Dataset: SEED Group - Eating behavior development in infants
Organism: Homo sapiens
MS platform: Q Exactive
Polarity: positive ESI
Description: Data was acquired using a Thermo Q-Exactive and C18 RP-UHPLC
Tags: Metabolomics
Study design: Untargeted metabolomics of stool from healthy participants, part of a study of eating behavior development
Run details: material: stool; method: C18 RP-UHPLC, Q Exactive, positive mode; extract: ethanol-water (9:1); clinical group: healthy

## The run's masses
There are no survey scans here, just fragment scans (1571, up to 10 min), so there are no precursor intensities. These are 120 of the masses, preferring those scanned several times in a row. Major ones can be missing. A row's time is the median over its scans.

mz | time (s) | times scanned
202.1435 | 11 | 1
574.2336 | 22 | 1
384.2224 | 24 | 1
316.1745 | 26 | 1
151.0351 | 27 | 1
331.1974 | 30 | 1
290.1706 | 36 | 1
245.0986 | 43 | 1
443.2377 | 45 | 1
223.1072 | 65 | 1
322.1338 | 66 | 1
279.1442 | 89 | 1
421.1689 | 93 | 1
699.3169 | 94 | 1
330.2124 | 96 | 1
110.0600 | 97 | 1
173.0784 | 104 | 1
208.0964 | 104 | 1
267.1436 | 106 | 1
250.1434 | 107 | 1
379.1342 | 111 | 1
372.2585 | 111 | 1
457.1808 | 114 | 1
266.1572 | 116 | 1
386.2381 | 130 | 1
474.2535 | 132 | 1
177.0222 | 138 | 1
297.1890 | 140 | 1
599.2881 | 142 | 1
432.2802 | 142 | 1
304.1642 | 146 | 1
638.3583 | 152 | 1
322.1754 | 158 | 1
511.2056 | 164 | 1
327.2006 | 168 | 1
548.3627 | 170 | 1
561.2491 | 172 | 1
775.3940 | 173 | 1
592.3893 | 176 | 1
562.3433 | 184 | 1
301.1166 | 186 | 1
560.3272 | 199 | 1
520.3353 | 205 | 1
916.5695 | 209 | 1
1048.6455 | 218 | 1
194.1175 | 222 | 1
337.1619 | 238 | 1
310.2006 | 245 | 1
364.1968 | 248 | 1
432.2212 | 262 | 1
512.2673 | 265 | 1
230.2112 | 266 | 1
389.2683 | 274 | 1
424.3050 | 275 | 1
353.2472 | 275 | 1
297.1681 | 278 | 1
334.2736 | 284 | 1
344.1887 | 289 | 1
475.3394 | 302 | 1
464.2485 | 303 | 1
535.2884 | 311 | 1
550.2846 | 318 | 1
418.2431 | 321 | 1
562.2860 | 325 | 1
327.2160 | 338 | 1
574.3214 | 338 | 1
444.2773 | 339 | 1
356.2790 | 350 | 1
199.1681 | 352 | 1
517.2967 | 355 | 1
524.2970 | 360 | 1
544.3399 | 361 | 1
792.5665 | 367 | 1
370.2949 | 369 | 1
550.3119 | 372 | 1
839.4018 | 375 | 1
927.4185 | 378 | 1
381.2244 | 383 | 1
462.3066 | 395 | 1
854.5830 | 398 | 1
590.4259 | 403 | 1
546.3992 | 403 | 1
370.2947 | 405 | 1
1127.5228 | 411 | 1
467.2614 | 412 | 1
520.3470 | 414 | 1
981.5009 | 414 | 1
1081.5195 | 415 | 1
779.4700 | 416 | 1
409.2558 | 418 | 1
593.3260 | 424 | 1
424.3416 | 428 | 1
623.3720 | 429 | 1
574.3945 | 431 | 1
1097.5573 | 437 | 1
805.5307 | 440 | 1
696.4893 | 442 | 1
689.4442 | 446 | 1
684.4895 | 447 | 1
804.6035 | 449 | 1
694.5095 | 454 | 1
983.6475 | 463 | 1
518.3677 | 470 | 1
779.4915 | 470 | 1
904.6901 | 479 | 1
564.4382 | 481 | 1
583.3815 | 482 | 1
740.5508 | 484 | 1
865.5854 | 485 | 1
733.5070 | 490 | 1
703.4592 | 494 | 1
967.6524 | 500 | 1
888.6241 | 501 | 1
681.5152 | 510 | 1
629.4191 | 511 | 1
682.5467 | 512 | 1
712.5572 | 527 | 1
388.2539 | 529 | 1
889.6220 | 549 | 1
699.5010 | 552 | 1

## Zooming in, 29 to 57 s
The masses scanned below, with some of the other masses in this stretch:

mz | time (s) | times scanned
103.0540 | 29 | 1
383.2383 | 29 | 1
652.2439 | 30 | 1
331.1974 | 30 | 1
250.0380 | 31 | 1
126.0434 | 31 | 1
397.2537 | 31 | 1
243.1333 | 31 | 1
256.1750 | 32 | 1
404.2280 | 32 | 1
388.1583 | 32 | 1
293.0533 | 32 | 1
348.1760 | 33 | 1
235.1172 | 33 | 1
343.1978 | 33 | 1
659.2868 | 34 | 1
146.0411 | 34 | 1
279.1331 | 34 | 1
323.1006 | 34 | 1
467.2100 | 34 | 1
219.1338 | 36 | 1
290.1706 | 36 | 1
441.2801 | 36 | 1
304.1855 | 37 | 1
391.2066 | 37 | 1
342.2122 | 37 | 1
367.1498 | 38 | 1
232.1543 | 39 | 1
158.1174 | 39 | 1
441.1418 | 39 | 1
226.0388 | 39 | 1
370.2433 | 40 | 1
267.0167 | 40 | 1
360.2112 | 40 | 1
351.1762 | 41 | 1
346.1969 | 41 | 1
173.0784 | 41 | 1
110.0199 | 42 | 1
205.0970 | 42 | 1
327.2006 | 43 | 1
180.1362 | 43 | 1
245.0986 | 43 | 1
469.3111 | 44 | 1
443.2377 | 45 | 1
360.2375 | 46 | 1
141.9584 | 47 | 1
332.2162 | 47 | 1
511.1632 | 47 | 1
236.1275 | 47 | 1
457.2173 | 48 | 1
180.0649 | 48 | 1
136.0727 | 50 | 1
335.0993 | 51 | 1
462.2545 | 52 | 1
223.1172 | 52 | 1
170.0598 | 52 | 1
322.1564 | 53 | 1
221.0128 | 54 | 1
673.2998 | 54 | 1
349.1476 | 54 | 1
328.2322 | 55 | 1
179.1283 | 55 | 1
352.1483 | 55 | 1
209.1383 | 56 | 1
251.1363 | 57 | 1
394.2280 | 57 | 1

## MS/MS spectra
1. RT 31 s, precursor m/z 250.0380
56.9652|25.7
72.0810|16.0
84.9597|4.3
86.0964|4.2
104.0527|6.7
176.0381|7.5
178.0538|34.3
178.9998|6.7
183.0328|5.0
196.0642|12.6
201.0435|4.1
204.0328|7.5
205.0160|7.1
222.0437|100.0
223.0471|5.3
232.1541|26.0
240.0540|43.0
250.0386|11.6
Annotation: Reads as calcium adduct ion (CaC10H12NO4+). Estimated probability 0.63.

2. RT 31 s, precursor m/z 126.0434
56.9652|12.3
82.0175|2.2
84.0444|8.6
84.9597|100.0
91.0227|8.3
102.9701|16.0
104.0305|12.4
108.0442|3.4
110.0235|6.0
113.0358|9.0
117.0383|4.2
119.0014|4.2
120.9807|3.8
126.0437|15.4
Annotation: Fragments with one fitting formula: 110.0235 C5H4NO2+, 84.0444 C4H6NO+. Formula: undetermined. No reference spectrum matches.

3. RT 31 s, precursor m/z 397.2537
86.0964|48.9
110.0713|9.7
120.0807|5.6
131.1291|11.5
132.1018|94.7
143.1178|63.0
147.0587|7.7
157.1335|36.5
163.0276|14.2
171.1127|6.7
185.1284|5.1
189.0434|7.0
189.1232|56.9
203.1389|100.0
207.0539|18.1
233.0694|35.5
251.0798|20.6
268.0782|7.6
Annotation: Fragments with one fitting formula: 171.1127 C8H15N2O2+, 157.1335 C8H17N2O+, 143.1178 C7H15N2O+, 132.1018 C6H14NO2+, 131.1291 C5H15N4+, 120.0807 C8H10N+, 110.0713 C5H8N3+, 86.0964 C5H12N+. Commonly read as 86.0964 (leucine or isoleucine immonium), though other structures fit. Formula: undetermined. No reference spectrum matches.

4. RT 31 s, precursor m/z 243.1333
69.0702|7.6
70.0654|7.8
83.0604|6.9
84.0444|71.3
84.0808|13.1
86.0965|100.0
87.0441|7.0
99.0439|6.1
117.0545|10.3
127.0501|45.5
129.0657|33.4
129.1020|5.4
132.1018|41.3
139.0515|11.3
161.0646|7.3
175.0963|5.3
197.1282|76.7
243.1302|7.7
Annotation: Composition C11H19N2O4+; not identified further. Estimated probability 1.00. Likely class: Carboxylic acids and derivatives.
Peak assignments: 69.0702 C5H9+ (C6H10N2O4 lost); 70.0654 C4H8N+ (C7H11NO4 lost); 83.0604 C4H7N2+ (C7H12O4 lost); 84.0444 C4H6NO+ (C7H13NO3 lost); 84.0808 C5H10N+ (C6H9NO4 lost); 86.0965 C5H12N+ (C6H7NO4 lost); 87.0441 C4H7O2+ (C7H12N2O2 lost); 99.0439 C5H7O2+ (C6H12N2O2 lost); 117.0545 C5H9O3+ (C6H10N2O lost); 127.0501 C5H7N2O2+ (C6H12O2 lost); 129.0657 C5H9N2O2+ (C6H10O2 lost); 129.1020 C6H13N2O+ (C5H6O3 lost); 132.1018 C6H14NO2+ (C5H5NO2 lost); 175.0963 C8H15O4+ (C3H4N2 lost); 197.1282 C10H17N2O2+ (CH2O2 lost)

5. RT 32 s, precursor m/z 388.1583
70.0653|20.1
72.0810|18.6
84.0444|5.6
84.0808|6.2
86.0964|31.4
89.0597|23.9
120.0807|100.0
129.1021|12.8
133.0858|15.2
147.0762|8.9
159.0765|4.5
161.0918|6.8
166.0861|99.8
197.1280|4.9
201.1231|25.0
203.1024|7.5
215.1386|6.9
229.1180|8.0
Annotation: Fragments with one fitting formula: 161.0918 C6H13N2O3+, 147.0762 C5H11N2O3+, 129.1021 C6H13N2O+, 120.0807 C8H10N+, 89.0597 C4H9O2+, 86.0964 C5H12N+, 84.0808 C5H10N+, 84.0444 C4H6NO+, 72.0810 C4H10N+, 70.0653 C4H8N+. Commonly read as 120.0807 (phenylalanine immonium), 89.0597 (polyethylene glycol unit), 86.0964 (leucine or isoleucine immonium), though other structures fit. Formula: undetermined. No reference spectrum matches.

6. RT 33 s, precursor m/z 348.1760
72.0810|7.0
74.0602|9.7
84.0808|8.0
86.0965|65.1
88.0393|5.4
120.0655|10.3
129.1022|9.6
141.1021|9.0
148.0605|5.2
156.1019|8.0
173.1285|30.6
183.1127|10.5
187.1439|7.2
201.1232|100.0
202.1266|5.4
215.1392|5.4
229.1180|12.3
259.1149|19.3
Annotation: Likely formula C14H25N3O7 ([M+H]+, ion C14H26N3O7+). Estimated probability 0.98. Likely class: Polypeptides.
Peak assignments: 72.0810 C4H10N+; 74.0602 C3H8NO+; 84.0808 C5H10N+; 86.0965 C5H12N+; 88.0393 C3H6NO2+; 120.0655 C4H10NO3+; 129.1022 C6H13N2O+; 141.1021 C7H13N2O+; 148.0605 C5H10NO4+; 156.1019 C8H14NO2+ (C6H12N2O5 lost); 173.1285 C8H17N2O2+ (C6H9NO5 lost); 183.1127 C9H15N2O2+ (C5H11NO5 lost); 187.1439 C9H19N2O2+ (C5H7NO5 lost); 201.1232 C9H17N2O3+ (C5H9NO4 lost); 215.1392 C10H19N2O3+ (C4H7NO4 lost); 229.1180 C10H17N2O4+ (C4H9NO3 lost)

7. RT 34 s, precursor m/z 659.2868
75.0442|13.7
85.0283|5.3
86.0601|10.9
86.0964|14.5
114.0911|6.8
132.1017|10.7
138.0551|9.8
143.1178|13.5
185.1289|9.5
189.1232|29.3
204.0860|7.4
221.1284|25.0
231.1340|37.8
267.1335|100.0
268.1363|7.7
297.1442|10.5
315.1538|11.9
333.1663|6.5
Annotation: Fragments with one fitting formula: 143.1178 C7H15N2O+, 138.0551 C7H8NO2+, 132.1017 C6H14NO2+, 114.0911 C6H12NO+, 86.0964 C5H12N+, 86.0601 C4H8NO+, 85.0283 C4H5O2+, 75.0442 C3H7O2+. Ranked ion formulas (unconfirmed): C26H47N2O17+ 0.34. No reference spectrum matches.

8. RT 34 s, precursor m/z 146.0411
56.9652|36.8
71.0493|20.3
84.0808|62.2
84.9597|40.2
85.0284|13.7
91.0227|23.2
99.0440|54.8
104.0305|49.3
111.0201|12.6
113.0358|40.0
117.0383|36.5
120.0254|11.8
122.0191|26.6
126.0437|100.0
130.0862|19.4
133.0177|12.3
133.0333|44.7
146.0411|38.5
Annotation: Mass differences fit C2H2O to 104.0305. Fragments with one fitting formula: 99.0440 C5H7O2+, 85.0284 C4H5O2+, 71.0493 C4H7O+. Formula: undetermined. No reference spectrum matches.

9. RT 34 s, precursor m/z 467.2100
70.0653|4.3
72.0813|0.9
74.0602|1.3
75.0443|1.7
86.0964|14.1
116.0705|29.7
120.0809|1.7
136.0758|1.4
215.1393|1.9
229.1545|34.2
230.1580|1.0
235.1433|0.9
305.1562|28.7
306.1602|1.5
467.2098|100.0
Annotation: Fragments with one fitting formula: 116.0705 C5H10NO2+, 86.0964 C5H12N+, 75.0443 C3H7O2+, 70.0653 C4H8N+. Commonly read as 86.0964 (leucine or isoleucine immonium), though other structures fit. Ranked ion formulas (unconfirmed): C25H31N4O3S+ 0.46. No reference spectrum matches.

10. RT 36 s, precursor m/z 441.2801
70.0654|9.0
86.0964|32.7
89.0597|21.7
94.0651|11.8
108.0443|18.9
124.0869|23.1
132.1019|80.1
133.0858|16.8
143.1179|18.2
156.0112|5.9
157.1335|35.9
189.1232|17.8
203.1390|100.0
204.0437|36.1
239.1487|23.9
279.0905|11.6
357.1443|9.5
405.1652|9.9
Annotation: Fragments with one fitting formula: 157.1335 C8H17N2O+, 143.1179 C7H15N2O+, 132.1019 C6H14NO2+, 124.0869 C6H10N3+, 108.0443 C6H6NO+, 94.0651 C6H8N+, 89.0597 C4H9O2+, 86.0964 C5H12N+, 70.0654 C4H8N+. Commonly read as 89.0597 (polyethylene glycol unit), 86.0964 (leucine or isoleucine immonium), though other structures fit. Formula: undetermined. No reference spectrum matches.

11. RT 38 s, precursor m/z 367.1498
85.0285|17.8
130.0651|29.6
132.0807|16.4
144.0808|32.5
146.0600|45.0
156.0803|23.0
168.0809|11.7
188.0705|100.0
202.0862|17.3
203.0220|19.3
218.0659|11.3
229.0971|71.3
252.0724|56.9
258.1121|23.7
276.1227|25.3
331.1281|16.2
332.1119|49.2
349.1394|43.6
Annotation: Likely 1-beta-D-Glucopyranosyl-L-tryptophan, NC(Cc1cn(C2OC(CO)C(O)C(O)C2O)c2ccccc12)C(=O)O or a close isomer (C17H22N2O7, [M+H]+). Estimated probability 0.84.
Peak assignments: 85.0285 C4H5O2+; 130.0651 C9H8N+; 132.0807 C9H10N+; 144.0808 C10H10N+; 146.0600 C9H8NO+; 156.0803 C11H10N+; 168.0809 C12H10N+ (C5H13NO7 lost); 188.0705 C11H10NO2+ (C6H13NO5 lost); 202.0862 C12H12NO2+ (C5H11NO5 lost); 218.0659 C8H12NO6+ (C9H11NO lost); 229.0971 C13H13N2O2+ (C4H10O5 lost); 258.1121 C15H16NO3+ (C2H7NO4 lost); 276.1227 C15H18NO4+ (C2H5NO3 lost); 331.1281 C17H19N2O5+ (2 H2O lost); 332.1119 C17H18NO6+ (H2O + NH3 lost); 349.1394 C17H21N2O6+ (H2O lost)

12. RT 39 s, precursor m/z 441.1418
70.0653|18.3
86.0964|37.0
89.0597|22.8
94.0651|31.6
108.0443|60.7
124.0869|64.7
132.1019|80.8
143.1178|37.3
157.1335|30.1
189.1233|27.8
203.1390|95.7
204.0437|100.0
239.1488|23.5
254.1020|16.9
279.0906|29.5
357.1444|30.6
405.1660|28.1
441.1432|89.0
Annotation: [M+H]+ of C18H24N4O7S, probably Cc1cc(C)nc(NS(=O)(=O)c2ccc(NC3OC(CO)C(O)C(O)C3O)cc2)n1. Estimated probability 0.75. Likely class: Benzene and substituted derivatives.
Peak assignments: 70.0653 C4H8N+; 86.0964 C5H12N+; 89.0597 C4H9O2+; 94.0651 C6H8N+; 108.0443 C6H6NO+; 124.0869 C6H10N3+; 132.1019 C6H14NO2+; 143.1178 C7H15N2O+; 157.1335 C8H17N2O+; 189.1233 C8H17N2O3+; 203.1390 C9H19N2O3+; 254.1020 C12H16NO5+ (C6H9N3O2S lost); 279.0906 C12H15N4O2S+ (C6H10O5 lost); 441.1432 C18H25N4O7S+ (precursor)
Ranked candidates for C18H24N4O7S [M+H]+: Cc1cc(C)nc(NS(=O)(=O)c2ccc(NC3OC(CO)C(O)C(O)C3O)cc2)n1 (0.75); something else (0.25)

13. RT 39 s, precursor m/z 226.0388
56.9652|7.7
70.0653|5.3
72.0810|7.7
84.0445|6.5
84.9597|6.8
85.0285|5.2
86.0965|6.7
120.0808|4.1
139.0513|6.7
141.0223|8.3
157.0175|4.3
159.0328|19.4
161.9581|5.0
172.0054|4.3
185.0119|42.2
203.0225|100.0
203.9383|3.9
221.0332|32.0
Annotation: Likely metal adduct ion. Estimated probability 0.54.

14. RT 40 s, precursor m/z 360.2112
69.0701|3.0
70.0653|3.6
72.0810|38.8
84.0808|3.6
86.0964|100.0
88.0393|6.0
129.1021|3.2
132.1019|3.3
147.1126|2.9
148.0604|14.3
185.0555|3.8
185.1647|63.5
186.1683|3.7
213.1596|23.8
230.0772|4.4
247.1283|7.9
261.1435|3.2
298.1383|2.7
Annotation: Likely formula C16H29N3O6 ([M+H]+, ion C16H30N3O6+). Estimated probability 0.97. Likely class: Polypeptides.
Peak assignments: 72.0810 C4H10N+; 86.0964 C5H12N+; 88.0393 C3H6NO2+; 148.0604 C5H10NO4+; 185.1647 C10H21N2O+ (C6H9NO5 lost); 213.1596 C11H21N2O2+ (C5H9NO4 lost); 230.0772 C8H12N3O5+ (C8H18O lost); 247.1283 C10H19N2O5+ (C6H11NO lost)
Ranked candidates for C16H29N3O6 [M+H]+: Val-Ile-Glu, CCC(C)C(NC(=O)C(N)C(C)C)C(=O)NC(CCC(=O)O)C(=O)O (0.06); Leu-Val-Glu, CC(C)CC(N)C(=O)NC(C(=O)NC(CCC(=O)O)C(=O)O)C(C)C (0.04); Ile-Val-Glu, CCC(C)C(N)C(=O)NC(C(=O)NC(CCC(=O)O)C(=O)O)C(C)C (0.04); something else (0.86)

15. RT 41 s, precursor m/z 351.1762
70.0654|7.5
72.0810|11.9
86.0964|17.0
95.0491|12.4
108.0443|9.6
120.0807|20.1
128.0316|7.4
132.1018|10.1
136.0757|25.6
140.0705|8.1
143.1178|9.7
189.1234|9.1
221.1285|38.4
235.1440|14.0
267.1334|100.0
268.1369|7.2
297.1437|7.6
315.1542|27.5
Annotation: Likely formula C14H26N2O8 ([M+H]+, ion C14H27N2O8+). Estimated probability 0.84. Likely class: Carboxylic acids and derivatives.
Peak assignments: 70.0654 C4H8N+; 72.0810 C4H10N+; 86.0964 C5H12N+; 95.0491 C6H7O+; 108.0443 C6H6NO+; 120.0807 C8H10N+; 132.1018 C6H14NO2+; 136.0757 C8H10NO+; 140.0705 C7H10NO2+; 143.1178 C7H15N2O+; 189.1234 C8H17N2O3+ (C6H10O5 lost); 221.1285 C12H17N2O2+; 235.1440 C13H19N2O2+; 267.1334 C13H19N2O4+; 297.1437 C14H21N2O5+ (3 H2O lost); 315.1542 C14H23N2O6+ (2 H2O lost)
Ranked candidates for C14H26N2O8 [M+H]+: CC(C)CC(NC(=O)CNCC(=O)C(O)C(O)C(O)CO)C(=O)O (in silico) (0.10); CCC(C)C(NC(=O)CNCC(=O)C(O)C(O)C(O)CO)C(=O)O (in silico) (0.03); something else (0.87)

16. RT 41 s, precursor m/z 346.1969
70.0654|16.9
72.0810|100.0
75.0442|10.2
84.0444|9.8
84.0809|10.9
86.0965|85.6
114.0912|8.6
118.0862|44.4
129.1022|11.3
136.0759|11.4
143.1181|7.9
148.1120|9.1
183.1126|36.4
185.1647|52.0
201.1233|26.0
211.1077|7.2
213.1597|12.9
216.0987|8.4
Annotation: Likely formula C15H27N3O6 ([M+H]+, ion C15H28N3O6+). Estimated probability 0.94. Likely class: Polypeptides.
Peak assignments: 70.0654 C4H8N+; 72.0810 C4H10N+; 75.0442 C3H7O2+; 84.0444 C4H6NO+; 84.0809 C5H10N+; 86.0965 C5H12N+; 114.0912 C6H12NO+; 118.0862 C5H12NO2+; 129.1022 C6H13N2O+; 136.0759 C8H10NO+; 143.1181 C7H15N2O+; 148.1120 C10H14N+ (C5H14N2O6 lost); 183.1126 C9H15N2O2+ (C6H13NO4 lost); 185.1647 C10H21N2O+ (C5H7NO5 lost); 201.1233 C9H17N2O3+ (C6H11NO3 lost); 211.1077 C10H15N2O3+ (C5H13NO3 lost); 213.1597 C11H21N2O2+ (C4H7NO4 lost)
Ranked candidates for C15H27N3O6 [M+H]+: Val-Leu-Asp, CC(C)CC(NC(=O)C(N)C(C)C)C(=O)NC(CC(=O)O)C(=O)O (0.11); Val-Ile-Asp, CCC(C)C(NC(=O)C(N)C(C)C)C(=O)NC(CC(=O)O)C(=O)O (0.05); Leu-Val-Asp, CC(C)CC(N)C(=O)NC(C(=O)NC(CC(=O)O)C(=O)O)C(C)C (0.03); something else (0.81)

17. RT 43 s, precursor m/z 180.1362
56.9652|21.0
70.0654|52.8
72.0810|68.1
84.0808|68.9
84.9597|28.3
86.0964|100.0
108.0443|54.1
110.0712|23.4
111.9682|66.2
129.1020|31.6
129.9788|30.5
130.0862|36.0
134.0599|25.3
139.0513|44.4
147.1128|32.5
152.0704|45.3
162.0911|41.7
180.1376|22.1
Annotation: Fragments with one fitting formula: 147.1128 C6H15N2O2+, 110.0712 C5H8N3+, 108.0443 C6H6NO+, 86.0964 C5H12N+, 84.0808 C5H10N+, 72.0810 C4H10N+, 70.0654 C4H8N+. Commonly read as 110.0712 (histidine immonium), 86.0964 (leucine or isoleucine immonium), 84.0808 (lysine or pipecolate immonium), though other structures fit. Formula: undetermined. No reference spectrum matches.

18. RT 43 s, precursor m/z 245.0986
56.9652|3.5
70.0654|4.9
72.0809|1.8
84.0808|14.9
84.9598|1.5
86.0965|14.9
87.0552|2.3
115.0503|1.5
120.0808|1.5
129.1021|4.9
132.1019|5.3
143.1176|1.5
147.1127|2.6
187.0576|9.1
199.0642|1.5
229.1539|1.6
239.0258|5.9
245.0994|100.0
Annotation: Formula: undetermined. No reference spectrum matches.

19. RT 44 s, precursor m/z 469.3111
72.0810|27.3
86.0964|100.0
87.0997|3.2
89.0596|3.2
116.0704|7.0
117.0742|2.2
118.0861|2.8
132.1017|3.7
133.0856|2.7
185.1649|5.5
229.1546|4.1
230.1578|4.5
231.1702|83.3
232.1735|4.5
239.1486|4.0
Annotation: Fragments with one fitting formula: 116.0704 C5H10NO2+, 86.0964 C5H12N+, 72.0810 C4H10N+. Commonly read as 86.0964 (leucine or isoleucine immonium), though other structures fit. Ranked ion formulas (unconfirmed): C21H45N2O9+ 0.34. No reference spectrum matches.

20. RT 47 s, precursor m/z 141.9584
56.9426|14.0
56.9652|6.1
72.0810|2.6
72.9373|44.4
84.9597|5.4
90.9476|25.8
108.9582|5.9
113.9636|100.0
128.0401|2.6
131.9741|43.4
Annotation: Likely inorganic or metal-containing ion. Estimated probability 0.80.

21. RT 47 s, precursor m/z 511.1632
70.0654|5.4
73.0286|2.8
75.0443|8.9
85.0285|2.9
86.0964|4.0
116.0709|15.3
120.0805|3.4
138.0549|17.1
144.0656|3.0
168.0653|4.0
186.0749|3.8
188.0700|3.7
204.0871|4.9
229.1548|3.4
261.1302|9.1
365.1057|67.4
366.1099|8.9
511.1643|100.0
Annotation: Likely formula C18H32O15 ([M+Na]+, ion C18H32NaO15+). Estimated probability 0.88. Likely class: Organooxygen compounds.
Peak assignments: 73.0286 C3H5O2+; 75.0443 C3H7O2+; 85.0285 C4H5O2+; 261.1302 C10H22NaO6+; 365.1057 C12H22NaO11+ (C6H10O4 lost); 511.1643 C18H32NaO15+ (precursor)

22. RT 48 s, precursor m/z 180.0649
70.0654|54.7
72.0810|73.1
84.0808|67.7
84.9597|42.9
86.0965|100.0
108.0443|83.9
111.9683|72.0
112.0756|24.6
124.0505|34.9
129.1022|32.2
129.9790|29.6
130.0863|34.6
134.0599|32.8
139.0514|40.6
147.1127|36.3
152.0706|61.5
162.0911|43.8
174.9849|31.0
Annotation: Best ion formula, uncertain: C9H10NO3+.

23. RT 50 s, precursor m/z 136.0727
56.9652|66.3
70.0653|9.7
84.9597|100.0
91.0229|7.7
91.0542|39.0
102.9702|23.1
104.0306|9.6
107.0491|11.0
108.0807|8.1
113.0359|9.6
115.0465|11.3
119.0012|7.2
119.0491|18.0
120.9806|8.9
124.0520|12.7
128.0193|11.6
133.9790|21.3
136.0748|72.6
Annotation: Fragments with one fitting formula: 70.0653 C4H8N+. Formula: undetermined. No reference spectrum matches.

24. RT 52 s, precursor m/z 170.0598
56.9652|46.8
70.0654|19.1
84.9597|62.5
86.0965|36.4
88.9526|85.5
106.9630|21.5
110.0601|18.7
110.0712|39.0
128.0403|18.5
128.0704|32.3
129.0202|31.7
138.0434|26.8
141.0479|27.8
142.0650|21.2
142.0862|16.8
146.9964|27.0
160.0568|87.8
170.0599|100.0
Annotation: Best ion formula, uncertain: C11H8NO+. A better scan would help confirm this. Some main peaks are unassigned, so the spectrum may be mixed.

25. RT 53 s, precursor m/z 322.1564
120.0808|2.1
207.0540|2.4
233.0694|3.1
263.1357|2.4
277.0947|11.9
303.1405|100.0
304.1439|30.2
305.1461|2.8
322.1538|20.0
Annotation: Best ion formula, uncertain: C16H24N3O2S+. A better scan would help confirm this. Estimated probability 0.58.
Peak assignments: 303.1405 C16H21N3OS+•
Ranked candidates for C16H23N3O2S [M+H]+: CCCCOCC(O)CCc1n[nH]c(=S)n1-c1ccccc1 (0.21); something else (0.79)

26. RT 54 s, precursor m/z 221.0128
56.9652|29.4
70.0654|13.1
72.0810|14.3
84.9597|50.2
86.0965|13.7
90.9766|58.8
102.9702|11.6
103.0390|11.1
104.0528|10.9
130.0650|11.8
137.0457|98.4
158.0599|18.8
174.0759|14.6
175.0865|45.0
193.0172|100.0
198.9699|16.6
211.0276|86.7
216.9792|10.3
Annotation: Reads as calcium adduct ion (CaC9H9O4+). Estimated probability 0.68.

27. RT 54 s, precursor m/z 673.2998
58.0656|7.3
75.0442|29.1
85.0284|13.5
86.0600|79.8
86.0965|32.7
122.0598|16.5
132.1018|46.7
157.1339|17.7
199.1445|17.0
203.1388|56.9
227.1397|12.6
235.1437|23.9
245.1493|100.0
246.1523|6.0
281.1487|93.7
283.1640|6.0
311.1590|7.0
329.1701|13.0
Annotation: Fragments with one fitting formula: 157.1339 C8H17N2O+, 132.1018 C6H14NO2+, 122.0598 C7H8NO+, 86.0965 C5H12N+, 86.0600 C4H8NO+, 85.0284 C4H5O2+, 75.0442 C3H7O2+, 58.0656 C3H8N+. Commonly read as 86.0965 (leucine or isoleucine immonium), though other structures fit. Formula: undetermined. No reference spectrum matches.

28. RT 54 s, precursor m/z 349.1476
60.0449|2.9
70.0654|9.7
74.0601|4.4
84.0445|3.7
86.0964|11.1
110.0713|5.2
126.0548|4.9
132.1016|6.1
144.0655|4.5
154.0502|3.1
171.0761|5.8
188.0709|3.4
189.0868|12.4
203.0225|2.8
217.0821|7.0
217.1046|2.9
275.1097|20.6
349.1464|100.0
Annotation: Mass differences fit C5H8O4 to 217.1046. Fragments with one fitting formula: 171.0761 C7H11N2O3+, 154.0502 C7H8NO3+, 144.0655 C6H10NO3+, 132.1016 C6H14NO2+, 126.0548 C6H8NO2+, 110.0713 C5H8N3+, 86.0964 C5H12N+, 84.0445 C4H6NO+, 74.0601 C3H8NO+, 70.0654 C4H8N+, 60.0449 C2H6NO+. Commonly read as 110.0713 (histidine immonium), 86.0964 (leucine or isoleucine immonium), 84.0445 (glutamate or glutamine fragment), though other structures fit. Formula: undetermined. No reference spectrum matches.

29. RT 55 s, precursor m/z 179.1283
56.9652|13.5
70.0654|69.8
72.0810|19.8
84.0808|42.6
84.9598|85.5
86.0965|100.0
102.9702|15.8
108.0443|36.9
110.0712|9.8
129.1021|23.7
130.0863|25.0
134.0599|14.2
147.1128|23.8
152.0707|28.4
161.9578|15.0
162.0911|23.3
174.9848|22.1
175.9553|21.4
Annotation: Fragments with one fitting formula: 147.1128 C6H15N2O2+, 110.0712 C5H8N3+, 86.0965 C5H12N+, 84.0808 C5H10N+, 72.0810 C4H10N+, 70.0654 C4H8N+. Commonly read as 86.0965 (leucine or isoleucine immonium), 84.0808 (lysine or pipecolate immonium), 70.0654 (proline immonium), though other structures fit. Formula: undetermined. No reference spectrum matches.

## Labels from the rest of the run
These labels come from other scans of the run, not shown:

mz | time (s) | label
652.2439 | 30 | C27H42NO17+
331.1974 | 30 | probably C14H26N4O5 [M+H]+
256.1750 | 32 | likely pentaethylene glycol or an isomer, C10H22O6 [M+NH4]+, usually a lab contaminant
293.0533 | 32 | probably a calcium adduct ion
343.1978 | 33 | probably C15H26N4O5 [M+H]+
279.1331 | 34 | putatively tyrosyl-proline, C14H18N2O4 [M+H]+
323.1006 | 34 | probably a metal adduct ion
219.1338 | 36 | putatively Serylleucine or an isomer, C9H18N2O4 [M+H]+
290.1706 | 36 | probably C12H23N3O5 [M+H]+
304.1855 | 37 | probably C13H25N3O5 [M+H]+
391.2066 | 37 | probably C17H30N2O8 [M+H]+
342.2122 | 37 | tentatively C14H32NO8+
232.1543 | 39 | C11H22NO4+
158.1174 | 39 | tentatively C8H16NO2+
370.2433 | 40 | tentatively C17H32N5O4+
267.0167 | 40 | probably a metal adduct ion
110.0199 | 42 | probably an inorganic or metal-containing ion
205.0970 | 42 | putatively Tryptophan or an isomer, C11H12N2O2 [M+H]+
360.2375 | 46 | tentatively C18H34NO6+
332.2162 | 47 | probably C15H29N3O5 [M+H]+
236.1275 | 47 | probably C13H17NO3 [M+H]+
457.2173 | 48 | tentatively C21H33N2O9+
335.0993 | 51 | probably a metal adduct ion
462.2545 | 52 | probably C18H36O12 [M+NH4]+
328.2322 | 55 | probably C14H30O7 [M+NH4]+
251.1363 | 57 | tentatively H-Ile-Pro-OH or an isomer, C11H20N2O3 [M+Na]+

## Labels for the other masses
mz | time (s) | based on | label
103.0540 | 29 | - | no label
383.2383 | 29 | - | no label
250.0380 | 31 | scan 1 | probably a calcium adduct ion
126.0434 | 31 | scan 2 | no label
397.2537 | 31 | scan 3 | no label
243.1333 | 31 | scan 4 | C11H19N2O4+
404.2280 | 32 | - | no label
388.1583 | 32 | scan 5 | no label
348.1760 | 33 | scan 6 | probably C14H25N3O7 [M+H]+
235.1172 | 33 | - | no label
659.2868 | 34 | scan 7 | no label
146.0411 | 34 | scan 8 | no label
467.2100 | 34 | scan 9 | no label
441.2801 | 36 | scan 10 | no label
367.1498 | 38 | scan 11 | likely 1-beta-D-Glucopyranosyl-L-tryptophan or an isomer, C17H22N2O7 [M+H]+
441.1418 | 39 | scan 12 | likely Cc1cc(C)nc(NS(=O)(=O)c2ccc(NC3OC(CO)C(O)C(O)C3O)cc2)n1, C18H24N4O7S [M+H]+
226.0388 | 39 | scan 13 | probably a metal adduct ion
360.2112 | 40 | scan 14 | probably C16H29N3O6 [M+H]+
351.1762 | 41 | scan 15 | probably C14H26N2O8 [M+H]+
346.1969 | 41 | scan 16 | probably C15H27N3O6 [M+H]+
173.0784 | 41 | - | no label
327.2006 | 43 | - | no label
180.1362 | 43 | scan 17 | no label
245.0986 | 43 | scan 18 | no label
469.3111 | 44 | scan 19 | no label
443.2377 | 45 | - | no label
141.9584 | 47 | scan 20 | probably an inorganic or metal-containing ion
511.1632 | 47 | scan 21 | probably C18H32O15 [M+Na]+
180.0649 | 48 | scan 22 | tentatively C9H10NO3+
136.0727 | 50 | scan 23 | no label
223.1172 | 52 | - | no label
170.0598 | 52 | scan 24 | tentatively C11H8NO+ (the spectrum may be mixed)
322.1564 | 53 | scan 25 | tentatively C16H24N3O2S+
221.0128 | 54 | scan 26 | probably a calcium adduct ion
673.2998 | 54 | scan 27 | no label
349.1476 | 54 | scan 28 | no label
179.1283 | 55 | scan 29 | no label
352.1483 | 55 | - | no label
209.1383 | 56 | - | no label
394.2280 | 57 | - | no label